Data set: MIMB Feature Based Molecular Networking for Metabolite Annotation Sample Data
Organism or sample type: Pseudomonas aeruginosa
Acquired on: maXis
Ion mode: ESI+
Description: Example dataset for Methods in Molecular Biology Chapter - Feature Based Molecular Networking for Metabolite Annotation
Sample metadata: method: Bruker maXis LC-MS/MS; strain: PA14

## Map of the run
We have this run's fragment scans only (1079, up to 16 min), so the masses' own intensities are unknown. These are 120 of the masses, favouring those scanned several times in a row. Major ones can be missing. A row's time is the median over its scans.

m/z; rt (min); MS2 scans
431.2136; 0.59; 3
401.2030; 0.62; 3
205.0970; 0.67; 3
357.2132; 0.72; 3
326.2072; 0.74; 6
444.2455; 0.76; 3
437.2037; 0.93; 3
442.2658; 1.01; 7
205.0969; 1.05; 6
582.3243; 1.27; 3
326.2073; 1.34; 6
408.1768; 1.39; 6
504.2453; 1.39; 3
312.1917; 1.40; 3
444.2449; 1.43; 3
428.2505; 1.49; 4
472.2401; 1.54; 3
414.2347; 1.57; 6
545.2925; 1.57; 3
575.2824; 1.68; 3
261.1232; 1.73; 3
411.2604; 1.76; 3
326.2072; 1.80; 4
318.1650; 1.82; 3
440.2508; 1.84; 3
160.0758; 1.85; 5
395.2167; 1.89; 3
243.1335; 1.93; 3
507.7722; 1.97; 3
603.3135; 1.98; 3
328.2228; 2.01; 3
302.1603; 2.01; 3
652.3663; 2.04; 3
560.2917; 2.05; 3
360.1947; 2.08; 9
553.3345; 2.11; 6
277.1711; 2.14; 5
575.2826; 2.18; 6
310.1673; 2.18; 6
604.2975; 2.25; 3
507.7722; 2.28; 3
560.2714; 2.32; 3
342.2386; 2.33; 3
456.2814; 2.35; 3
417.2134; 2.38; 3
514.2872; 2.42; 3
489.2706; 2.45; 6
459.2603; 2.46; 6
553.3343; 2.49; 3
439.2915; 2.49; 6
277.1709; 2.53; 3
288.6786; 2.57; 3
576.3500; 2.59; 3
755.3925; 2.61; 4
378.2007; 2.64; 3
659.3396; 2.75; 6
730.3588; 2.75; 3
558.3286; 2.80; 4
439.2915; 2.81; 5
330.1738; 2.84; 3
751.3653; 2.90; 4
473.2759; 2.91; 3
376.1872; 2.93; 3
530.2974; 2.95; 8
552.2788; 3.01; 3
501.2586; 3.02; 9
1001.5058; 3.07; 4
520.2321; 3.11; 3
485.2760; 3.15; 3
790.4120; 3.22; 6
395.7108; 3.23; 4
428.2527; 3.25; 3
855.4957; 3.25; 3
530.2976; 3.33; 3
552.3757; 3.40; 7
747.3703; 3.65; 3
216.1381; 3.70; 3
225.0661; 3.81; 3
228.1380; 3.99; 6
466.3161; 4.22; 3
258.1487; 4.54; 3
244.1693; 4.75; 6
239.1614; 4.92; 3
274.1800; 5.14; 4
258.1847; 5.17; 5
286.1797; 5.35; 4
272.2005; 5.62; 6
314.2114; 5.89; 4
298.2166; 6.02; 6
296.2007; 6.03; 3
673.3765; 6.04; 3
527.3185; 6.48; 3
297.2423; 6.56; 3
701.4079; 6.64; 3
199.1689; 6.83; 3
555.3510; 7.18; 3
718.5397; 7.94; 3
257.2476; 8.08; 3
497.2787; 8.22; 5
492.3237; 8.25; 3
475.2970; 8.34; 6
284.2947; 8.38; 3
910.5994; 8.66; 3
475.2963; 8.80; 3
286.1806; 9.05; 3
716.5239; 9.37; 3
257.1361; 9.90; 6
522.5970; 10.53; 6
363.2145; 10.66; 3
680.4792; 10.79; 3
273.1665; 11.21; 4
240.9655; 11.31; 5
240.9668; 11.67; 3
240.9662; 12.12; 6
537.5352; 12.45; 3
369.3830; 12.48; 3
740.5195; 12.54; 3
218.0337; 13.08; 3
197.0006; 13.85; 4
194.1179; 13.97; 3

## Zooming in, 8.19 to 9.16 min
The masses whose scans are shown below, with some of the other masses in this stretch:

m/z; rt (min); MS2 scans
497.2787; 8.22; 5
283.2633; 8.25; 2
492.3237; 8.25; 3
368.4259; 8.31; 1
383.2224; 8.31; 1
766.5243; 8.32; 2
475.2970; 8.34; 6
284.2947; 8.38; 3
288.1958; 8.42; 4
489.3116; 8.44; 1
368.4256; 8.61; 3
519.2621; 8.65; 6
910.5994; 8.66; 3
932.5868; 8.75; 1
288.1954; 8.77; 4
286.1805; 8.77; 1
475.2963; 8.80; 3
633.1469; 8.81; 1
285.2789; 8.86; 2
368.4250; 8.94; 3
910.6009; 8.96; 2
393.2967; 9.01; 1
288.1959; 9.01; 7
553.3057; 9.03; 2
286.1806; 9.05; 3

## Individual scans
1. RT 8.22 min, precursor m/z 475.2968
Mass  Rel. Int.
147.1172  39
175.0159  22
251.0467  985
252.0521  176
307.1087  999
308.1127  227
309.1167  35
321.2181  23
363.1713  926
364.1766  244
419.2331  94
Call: Ion C28H44O4P+, likely [M+H]+ of C28H43O4P; structure open. (p = 0.90)

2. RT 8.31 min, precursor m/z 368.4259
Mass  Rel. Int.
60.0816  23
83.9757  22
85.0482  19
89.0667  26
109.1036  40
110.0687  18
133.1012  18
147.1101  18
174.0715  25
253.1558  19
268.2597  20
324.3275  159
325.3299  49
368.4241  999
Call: Low-mass fragments fit 133.1012 C10H13+, 60.0816 C3H10N+.

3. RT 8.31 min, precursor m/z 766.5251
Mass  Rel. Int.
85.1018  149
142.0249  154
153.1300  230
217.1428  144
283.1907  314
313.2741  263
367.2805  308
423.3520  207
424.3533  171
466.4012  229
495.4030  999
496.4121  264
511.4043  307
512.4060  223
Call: Low-mass fragments fit 85.1018 C6H13+.

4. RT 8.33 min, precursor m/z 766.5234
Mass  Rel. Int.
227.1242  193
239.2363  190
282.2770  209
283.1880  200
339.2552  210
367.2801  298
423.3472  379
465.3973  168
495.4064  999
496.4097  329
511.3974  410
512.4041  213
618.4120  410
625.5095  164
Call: Neutral losses: C2H8NO4P to 625.5095.

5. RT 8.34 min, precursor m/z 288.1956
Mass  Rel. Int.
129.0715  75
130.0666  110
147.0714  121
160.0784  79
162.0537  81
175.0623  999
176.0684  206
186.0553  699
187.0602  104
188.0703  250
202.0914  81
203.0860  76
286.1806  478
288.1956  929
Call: Ion formula C18H26NO2+; adduct and structure open. This scan alone may not settle the call.

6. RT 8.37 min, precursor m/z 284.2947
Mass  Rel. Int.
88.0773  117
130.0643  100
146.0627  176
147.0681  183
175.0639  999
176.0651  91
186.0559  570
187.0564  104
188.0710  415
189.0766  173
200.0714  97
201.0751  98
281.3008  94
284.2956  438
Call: Best ion formula, uncertain: C18H38NO+. Some main peaks are unassigned, so the spectrum may be mixed.

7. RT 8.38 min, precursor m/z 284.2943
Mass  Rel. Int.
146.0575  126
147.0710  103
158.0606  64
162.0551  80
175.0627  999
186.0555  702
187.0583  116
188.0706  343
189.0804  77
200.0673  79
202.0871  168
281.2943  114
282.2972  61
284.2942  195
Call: Best ion formula, uncertain: C18H38NO+. This scan alone may not settle the call. Some main peaks are unassigned, so the spectrum may be mixed.

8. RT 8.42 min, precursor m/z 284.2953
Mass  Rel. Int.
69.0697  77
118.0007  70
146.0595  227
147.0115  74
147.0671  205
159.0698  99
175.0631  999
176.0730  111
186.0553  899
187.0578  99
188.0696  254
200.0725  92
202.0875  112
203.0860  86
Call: Best ion formula, uncertain: C18H38NO+. This scan alone may not settle the call. Some main peaks are unassigned, so the spectrum may be mixed.

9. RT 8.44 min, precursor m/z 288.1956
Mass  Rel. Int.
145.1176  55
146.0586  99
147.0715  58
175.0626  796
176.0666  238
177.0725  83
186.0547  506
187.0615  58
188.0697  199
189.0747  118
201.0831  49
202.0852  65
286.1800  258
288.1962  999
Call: Ion formula C18H26NO2+; adduct and structure open. This scan alone may not settle the call.

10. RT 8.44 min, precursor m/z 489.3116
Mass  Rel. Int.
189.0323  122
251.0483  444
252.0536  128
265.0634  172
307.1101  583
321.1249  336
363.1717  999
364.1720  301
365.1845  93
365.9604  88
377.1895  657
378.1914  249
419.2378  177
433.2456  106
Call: Candidate ion formulas, none certain: C29H46O4P+, score 0.16; C31H41N2O3+, score 0.10.

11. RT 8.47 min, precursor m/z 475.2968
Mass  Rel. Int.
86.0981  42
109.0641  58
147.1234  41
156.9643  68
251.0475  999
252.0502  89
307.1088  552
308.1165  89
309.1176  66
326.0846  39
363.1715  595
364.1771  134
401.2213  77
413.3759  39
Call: [M+H]+ of C28H43O4P; best candidate, uncertain: bis(2,4-ditert-butylphenyl) hydrogen phosphate, CC(C)(C)c1ccc(OP(=O)(O)Oc2ccc(C(C)(C)C)cc2C(C)(C)C)c(C(C)(C)C)c1. This scan alone may not settle the call. (p = 0.65).
Structure candidates for C28H43O4P [M+H]+, most likely first: bis(2,4-ditert-butylphenyl) hydrogen phosphate, CC(C)(C)c1ccc(OP(=O)(O)Oc2ccc(C(C)(C)C)cc2C(C)(C)C)c(C(C)(C)C)c1 0.65; not listed 0.35

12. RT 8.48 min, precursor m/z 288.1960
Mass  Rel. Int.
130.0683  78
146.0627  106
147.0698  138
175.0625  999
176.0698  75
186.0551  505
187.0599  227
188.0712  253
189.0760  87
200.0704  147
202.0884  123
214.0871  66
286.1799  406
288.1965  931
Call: Ion formula C18H26NO2+; adduct and structure open. This scan alone may not settle the call.

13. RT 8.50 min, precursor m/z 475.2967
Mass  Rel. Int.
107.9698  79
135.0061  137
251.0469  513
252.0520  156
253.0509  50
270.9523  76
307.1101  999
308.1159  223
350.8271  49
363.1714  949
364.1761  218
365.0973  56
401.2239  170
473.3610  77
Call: Assigned product ions: 401.2239 C24H34O3P+, 363.1714 C20H28O4P+, 307.1101 C16H20O4P+, 251.0469 C12H12O4P+. [M+H]+ of C28H43O4P; best candidate, uncertain: bis(2,4-ditert-butylphenyl) hydrogen phosphate, CC(C)(C)c1ccc(OP(=O)(O)Oc2ccc(C(C)(C)C)cc2C(C)(C)C)c(C(C)(C)C)c1. (p = 0.66).
Structure candidates for C28H43O4P [M+H]+, most likely first: bis(2,4-ditert-butylphenyl) hydrogen phosphate, CC(C)(C)c1ccc(OP(=O)(O)Oc2ccc(C(C)(C)C)cc2C(C)(C)C)c(C(C)(C)C)c1 0.66; not listed 0.34

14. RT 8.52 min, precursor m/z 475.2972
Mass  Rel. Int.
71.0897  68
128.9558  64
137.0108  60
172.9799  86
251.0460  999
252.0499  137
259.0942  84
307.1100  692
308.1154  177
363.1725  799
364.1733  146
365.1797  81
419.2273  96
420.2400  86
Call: Best ion formula, uncertain: C28H44O4P+. This scan alone may not settle the call. (p = 0.79).
Structure candidates for C28H43O4P [M+H]+, most likely first: CC(C)(C)CC(C)(C)c1ccc(OP(=O)(O)Oc2ccc(C(C)(C)CC(C)(C)C)cc2)cc1 0.22; bis(2,4-ditert-butylphenyl) hydrogen phosphate, CC(C)(C)c1ccc(OP(=O)(O)Oc2ccc(C(C)(C)C)cc2C(C)(C)C)c(C(C)(C)C)c1 0.05; bis(4-tert-butylphenyl) 2-ethylhexyl phosphate, CCCCC(CC)COP(=O)(Oc1ccc(C(C)(C)C)cc1)Oc1ccc(C(C)(C)C)cc1 0.03; not listed 0.70

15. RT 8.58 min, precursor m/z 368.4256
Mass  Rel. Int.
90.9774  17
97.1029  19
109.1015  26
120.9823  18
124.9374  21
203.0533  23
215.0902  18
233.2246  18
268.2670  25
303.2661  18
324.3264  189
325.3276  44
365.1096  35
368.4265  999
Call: Best ion formula, uncertain: C25H54N+.

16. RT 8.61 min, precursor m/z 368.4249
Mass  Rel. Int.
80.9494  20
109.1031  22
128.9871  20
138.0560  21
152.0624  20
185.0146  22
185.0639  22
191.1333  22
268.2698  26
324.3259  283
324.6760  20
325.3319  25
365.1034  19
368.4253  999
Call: Best ion formula, uncertain: C25H54N+.

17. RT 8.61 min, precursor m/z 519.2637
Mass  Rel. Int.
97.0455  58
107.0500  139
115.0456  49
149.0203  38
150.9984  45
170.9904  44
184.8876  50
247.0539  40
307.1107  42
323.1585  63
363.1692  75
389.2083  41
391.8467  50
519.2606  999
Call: Low-mass fragments fit 107.0500 C7H7O+.

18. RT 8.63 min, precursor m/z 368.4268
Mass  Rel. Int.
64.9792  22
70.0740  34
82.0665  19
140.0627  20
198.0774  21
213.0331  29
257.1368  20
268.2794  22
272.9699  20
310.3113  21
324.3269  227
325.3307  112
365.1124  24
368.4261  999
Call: Not annotated.

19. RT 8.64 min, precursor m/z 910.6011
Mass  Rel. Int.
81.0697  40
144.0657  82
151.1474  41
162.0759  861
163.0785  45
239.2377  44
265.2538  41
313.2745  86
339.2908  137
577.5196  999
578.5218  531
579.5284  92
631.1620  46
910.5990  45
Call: Best ion formula, uncertain: C46H89NO14P+. (p = 0.58)

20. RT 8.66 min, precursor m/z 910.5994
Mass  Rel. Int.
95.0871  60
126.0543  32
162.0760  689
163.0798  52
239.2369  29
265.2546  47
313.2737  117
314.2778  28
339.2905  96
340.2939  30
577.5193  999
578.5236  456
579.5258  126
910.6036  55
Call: Assigned product ions: 577.5193 C37H69O4+, 339.2905 C21H39O3+, 313.2737 C19H37O3+, 265.2546 C18H33O+, 162.0760 C6H12NO4+. Best ion formula, uncertain: C46H89NO14P+. (p = 0.58)

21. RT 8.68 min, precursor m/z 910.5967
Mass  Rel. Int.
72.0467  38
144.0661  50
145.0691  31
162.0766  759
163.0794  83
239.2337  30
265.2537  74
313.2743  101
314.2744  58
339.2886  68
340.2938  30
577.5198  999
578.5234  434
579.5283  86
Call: Fragments: 577.5198 C37H69O4+, 313.2743 C19H37O3+, 265.2537 C18H33O+, 162.0766 C6H12NO4+. Best ion formula, uncertain: C46H89NO14P+. (p = 0.58)

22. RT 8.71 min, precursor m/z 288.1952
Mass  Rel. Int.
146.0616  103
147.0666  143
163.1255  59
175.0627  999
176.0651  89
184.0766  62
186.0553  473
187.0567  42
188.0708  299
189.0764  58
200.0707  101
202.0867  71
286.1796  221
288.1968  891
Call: Ion formula C18H26NO2+; adduct and structure open. This scan alone may not settle the call. (p = 0.94)

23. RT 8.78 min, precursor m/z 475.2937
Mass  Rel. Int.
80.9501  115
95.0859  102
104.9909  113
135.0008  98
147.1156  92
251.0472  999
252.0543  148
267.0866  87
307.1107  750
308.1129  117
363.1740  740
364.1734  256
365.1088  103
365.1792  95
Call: Best ion formula, uncertain: C28H44O4P+. This scan alone may not settle the call. (p = 0.80).
Structure candidates for C28H43O4P [M+H]+, most likely first: bis(4-tert-butylphenyl) 2-ethylhexyl phosphate, CCCCC(CC)COP(=O)(Oc1ccc(C(C)(C)C)cc1)Oc1ccc(C(C)(C)C)cc1 0.15; CC(C)(C)CC(C)(C)c1ccc(OP(=O)(O)Oc2ccc(C(C)(C)CC(C)(C)C)cc2)cc1 0.12; bis(2,4-ditert-butylphenyl) hydrogen phosphate, CC(C)(C)c1ccc(OP(=O)(O)Oc2ccc(C(C)(C)C)cc2C(C)(C)C)c(C(C)(C)C)c1 0.04; bis(4-octylphenyl) hydrogen phosphate, CCCCCCCCc1ccc(OP(=O)(O)Oc2ccc(CCCCCCCC)cc2)cc1 0.03; 2-hexyldecyl diphenyl phosphate, CCCCCCCCC(CCCCCC)COP(=O)(Oc1ccccc1)Oc1ccccc1 0.03; not listed 0.63

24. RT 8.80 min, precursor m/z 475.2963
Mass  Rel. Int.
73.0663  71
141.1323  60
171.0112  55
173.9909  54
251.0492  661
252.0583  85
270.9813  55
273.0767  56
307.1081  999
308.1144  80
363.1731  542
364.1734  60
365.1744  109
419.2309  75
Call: Best ion formula, uncertain: C28H44O4P+. This scan alone may not settle the call. (p = 0.81).
Structure candidates for C28H43O4P [M+H]+, most likely first: bis(4-tert-butylphenyl) 2-ethylhexyl phosphate, CCCCC(CC)COP(=O)(Oc1ccc(C(C)(C)C)cc1)Oc1ccc(C(C)(C)C)cc1 0.15; CC(C)(C)CC(C)(C)c1ccc(OP(=O)(O)Oc2ccc(C(C)(C)CC(C)(C)C)cc2)cc1 0.12; bis(2,4-ditert-butylphenyl) hydrogen phosphate, CC(C)(C)c1ccc(OP(=O)(O)Oc2ccc(C(C)(C)C)cc2C(C)(C)C)c(C(C)(C)C)c1 0.04; bis(4-octylphenyl) hydrogen phosphate, CCCCCCCCc1ccc(OP(=O)(O)Oc2ccc(CCCCCCCC)cc2)cc1 0.03; 2-hexyldecyl diphenyl phosphate, CCCCCCCCC(CCCCCC)COP(=O)(Oc1ccccc1)Oc1ccccc1 0.03; not listed 0.63

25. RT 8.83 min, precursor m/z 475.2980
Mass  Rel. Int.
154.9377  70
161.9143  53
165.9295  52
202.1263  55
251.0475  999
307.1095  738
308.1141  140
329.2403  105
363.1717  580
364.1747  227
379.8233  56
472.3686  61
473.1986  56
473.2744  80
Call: Neutral losses: C6H10O4 to 329.2403. Best ion formula, uncertain: C28H44O4P+. This scan alone may not settle the call. (p = 0.81).
Structure candidates for C28H43O4P [M+H]+, most likely first: bis(4-tert-butylphenyl) 2-ethylhexyl phosphate, CCCCC(CC)COP(=O)(Oc1ccc(C(C)(C)C)cc1)Oc1ccc(C(C)(C)C)cc1 0.15; CC(C)(C)CC(C)(C)c1ccc(OP(=O)(O)Oc2ccc(C(C)(C)CC(C)(C)C)cc2)cc1 0.12; bis(2,4-ditert-butylphenyl) hydrogen phosphate, CC(C)(C)c1ccc(OP(=O)(O)Oc2ccc(C(C)(C)C)cc2C(C)(C)C)c(C(C)(C)C)c1 0.04; bis(4-octylphenyl) hydrogen phosphate, CCCCCCCCc1ccc(OP(=O)(O)Oc2ccc(CCCCCCCC)cc2)cc1 0.03; 2-hexyldecyl diphenyl phosphate, CCCCCCCCC(CCCCCC)COP(=O)(Oc1ccccc1)Oc1ccccc1 0.03; not listed 0.63

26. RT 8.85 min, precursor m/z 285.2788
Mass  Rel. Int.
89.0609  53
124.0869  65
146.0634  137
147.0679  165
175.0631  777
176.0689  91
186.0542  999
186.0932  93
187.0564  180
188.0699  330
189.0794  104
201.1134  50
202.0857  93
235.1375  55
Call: Best ion formula, uncertain: C18H37O2+. Some main peaks are unassigned, so the spectrum may be mixed.

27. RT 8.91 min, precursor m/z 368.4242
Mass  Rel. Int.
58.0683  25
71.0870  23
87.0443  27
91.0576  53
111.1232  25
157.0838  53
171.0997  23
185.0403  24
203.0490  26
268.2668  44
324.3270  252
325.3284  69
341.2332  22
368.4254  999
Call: Best ion formula, uncertain: C25H54N+.

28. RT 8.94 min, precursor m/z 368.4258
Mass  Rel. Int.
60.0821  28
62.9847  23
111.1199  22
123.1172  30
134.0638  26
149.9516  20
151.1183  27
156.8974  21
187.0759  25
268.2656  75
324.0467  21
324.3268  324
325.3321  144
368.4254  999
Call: Low-mass fragments fit 123.1172 C9H15+, 60.0821 C3H10N+.

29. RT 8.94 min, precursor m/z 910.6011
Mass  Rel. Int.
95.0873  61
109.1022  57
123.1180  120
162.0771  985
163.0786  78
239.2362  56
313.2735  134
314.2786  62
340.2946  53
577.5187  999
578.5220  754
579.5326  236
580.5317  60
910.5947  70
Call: Best ion formula, uncertain: C46H89NO14P+. (p = 0.58)

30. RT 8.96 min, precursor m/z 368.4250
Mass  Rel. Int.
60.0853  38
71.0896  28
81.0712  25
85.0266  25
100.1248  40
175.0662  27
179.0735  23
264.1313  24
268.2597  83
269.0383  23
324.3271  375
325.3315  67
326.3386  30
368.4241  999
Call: Best ion formula, uncertain: C25H54N+.

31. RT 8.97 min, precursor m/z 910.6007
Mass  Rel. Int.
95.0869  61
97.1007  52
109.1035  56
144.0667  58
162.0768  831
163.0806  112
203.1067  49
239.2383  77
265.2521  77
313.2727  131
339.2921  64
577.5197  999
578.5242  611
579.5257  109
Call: Best ion formula, uncertain: C46H89NO14P+. (p = 0.58)

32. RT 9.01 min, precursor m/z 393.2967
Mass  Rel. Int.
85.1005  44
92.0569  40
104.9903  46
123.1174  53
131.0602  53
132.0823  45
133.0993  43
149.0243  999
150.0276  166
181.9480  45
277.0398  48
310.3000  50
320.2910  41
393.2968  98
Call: Low-mass fragments fit 131.0602 C8H7N2+, 123.1174 C9H15+.

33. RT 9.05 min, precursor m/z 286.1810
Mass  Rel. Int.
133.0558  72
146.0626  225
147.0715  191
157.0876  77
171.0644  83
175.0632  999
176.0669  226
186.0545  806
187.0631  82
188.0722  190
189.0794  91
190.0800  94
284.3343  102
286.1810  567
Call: Ion C18H24NO2+, likely [M+H]+ of C18H23NO2; structure open. (p = 0.76). Likely class: Quinolines and derivatives.
Structure candidates for C18H23NO2 [M+H]+, most likely first: 1-hydroxy-2-(non-1-en-1-yl)quinolin-4-one, CCCCCCCC=Cc1cc(=O)c2ccccc2n1O 0.10; not listed 0.90

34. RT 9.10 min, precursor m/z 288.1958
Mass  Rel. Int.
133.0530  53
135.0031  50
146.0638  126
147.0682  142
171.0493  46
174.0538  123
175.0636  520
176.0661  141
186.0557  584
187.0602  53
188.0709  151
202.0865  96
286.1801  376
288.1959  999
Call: Ion formula C18H26NO2+; adduct and structure open.

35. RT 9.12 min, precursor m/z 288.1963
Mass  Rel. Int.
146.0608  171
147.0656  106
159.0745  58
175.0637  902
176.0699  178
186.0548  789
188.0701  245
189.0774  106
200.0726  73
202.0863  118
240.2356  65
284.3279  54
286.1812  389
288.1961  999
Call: Ion formula C18H26NO2+; adduct and structure open.

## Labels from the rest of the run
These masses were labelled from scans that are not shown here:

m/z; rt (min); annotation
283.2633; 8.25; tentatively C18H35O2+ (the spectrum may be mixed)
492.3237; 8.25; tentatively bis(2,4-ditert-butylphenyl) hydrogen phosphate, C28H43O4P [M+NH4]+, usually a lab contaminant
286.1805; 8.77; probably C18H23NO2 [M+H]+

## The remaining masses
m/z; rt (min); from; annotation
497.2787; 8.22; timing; probably [M+Na]+ of the molecule that gives 492.3237 (C28H43O4P), usually a lab contaminant
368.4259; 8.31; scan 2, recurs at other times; unknown (perhaps background, or a peak's tail)
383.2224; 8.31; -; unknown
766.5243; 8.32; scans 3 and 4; unknown
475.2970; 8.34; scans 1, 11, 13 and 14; tentatively bis(2,4-ditert-butylphenyl) hydrogen phosphate, C28H43O4P [M+H]+, usually a lab contaminant
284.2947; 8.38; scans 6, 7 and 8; tentatively C18H38NO+ (the spectrum may be mixed)
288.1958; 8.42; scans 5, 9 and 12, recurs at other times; probably C18H26NO2+ (perhaps background, or a peak's tail)
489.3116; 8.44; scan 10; unknown
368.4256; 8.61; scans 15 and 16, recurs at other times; tentatively C25H54N+ (perhaps background, or a peak's tail)
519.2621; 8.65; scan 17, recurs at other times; unknown (perhaps background, or a peak's tail)
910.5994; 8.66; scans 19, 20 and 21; tentatively C46H89NO14P+
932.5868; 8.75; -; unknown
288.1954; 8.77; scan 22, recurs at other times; probably C18H26NO2+ (perhaps background, or a peak's tail)
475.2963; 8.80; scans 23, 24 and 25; tentatively C28H44O4P+
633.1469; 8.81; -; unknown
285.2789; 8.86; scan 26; tentatively C18H37O2+ (the spectrum may be mixed)
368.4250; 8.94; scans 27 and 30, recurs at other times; tentatively C25H54N+ (perhaps background, or a peak's tail)
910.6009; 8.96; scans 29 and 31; tentatively C46H89NO14P+
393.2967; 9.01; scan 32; unknown
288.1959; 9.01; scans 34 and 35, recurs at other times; probably C18H26NO2+ (perhaps background, or a peak's tail)
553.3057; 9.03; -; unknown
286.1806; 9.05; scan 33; probably C18H23NO2 [M+H]+

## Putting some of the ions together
- At 8.25 min, 2 masses probably come from one molecule, tentatively bis(2,4-ditert-butylphenyl) hydrogen phosphate (C28H43O4P), usually a lab contaminant: 492.3237 [M+NH4]+ and 497.2787 [M+Na]+.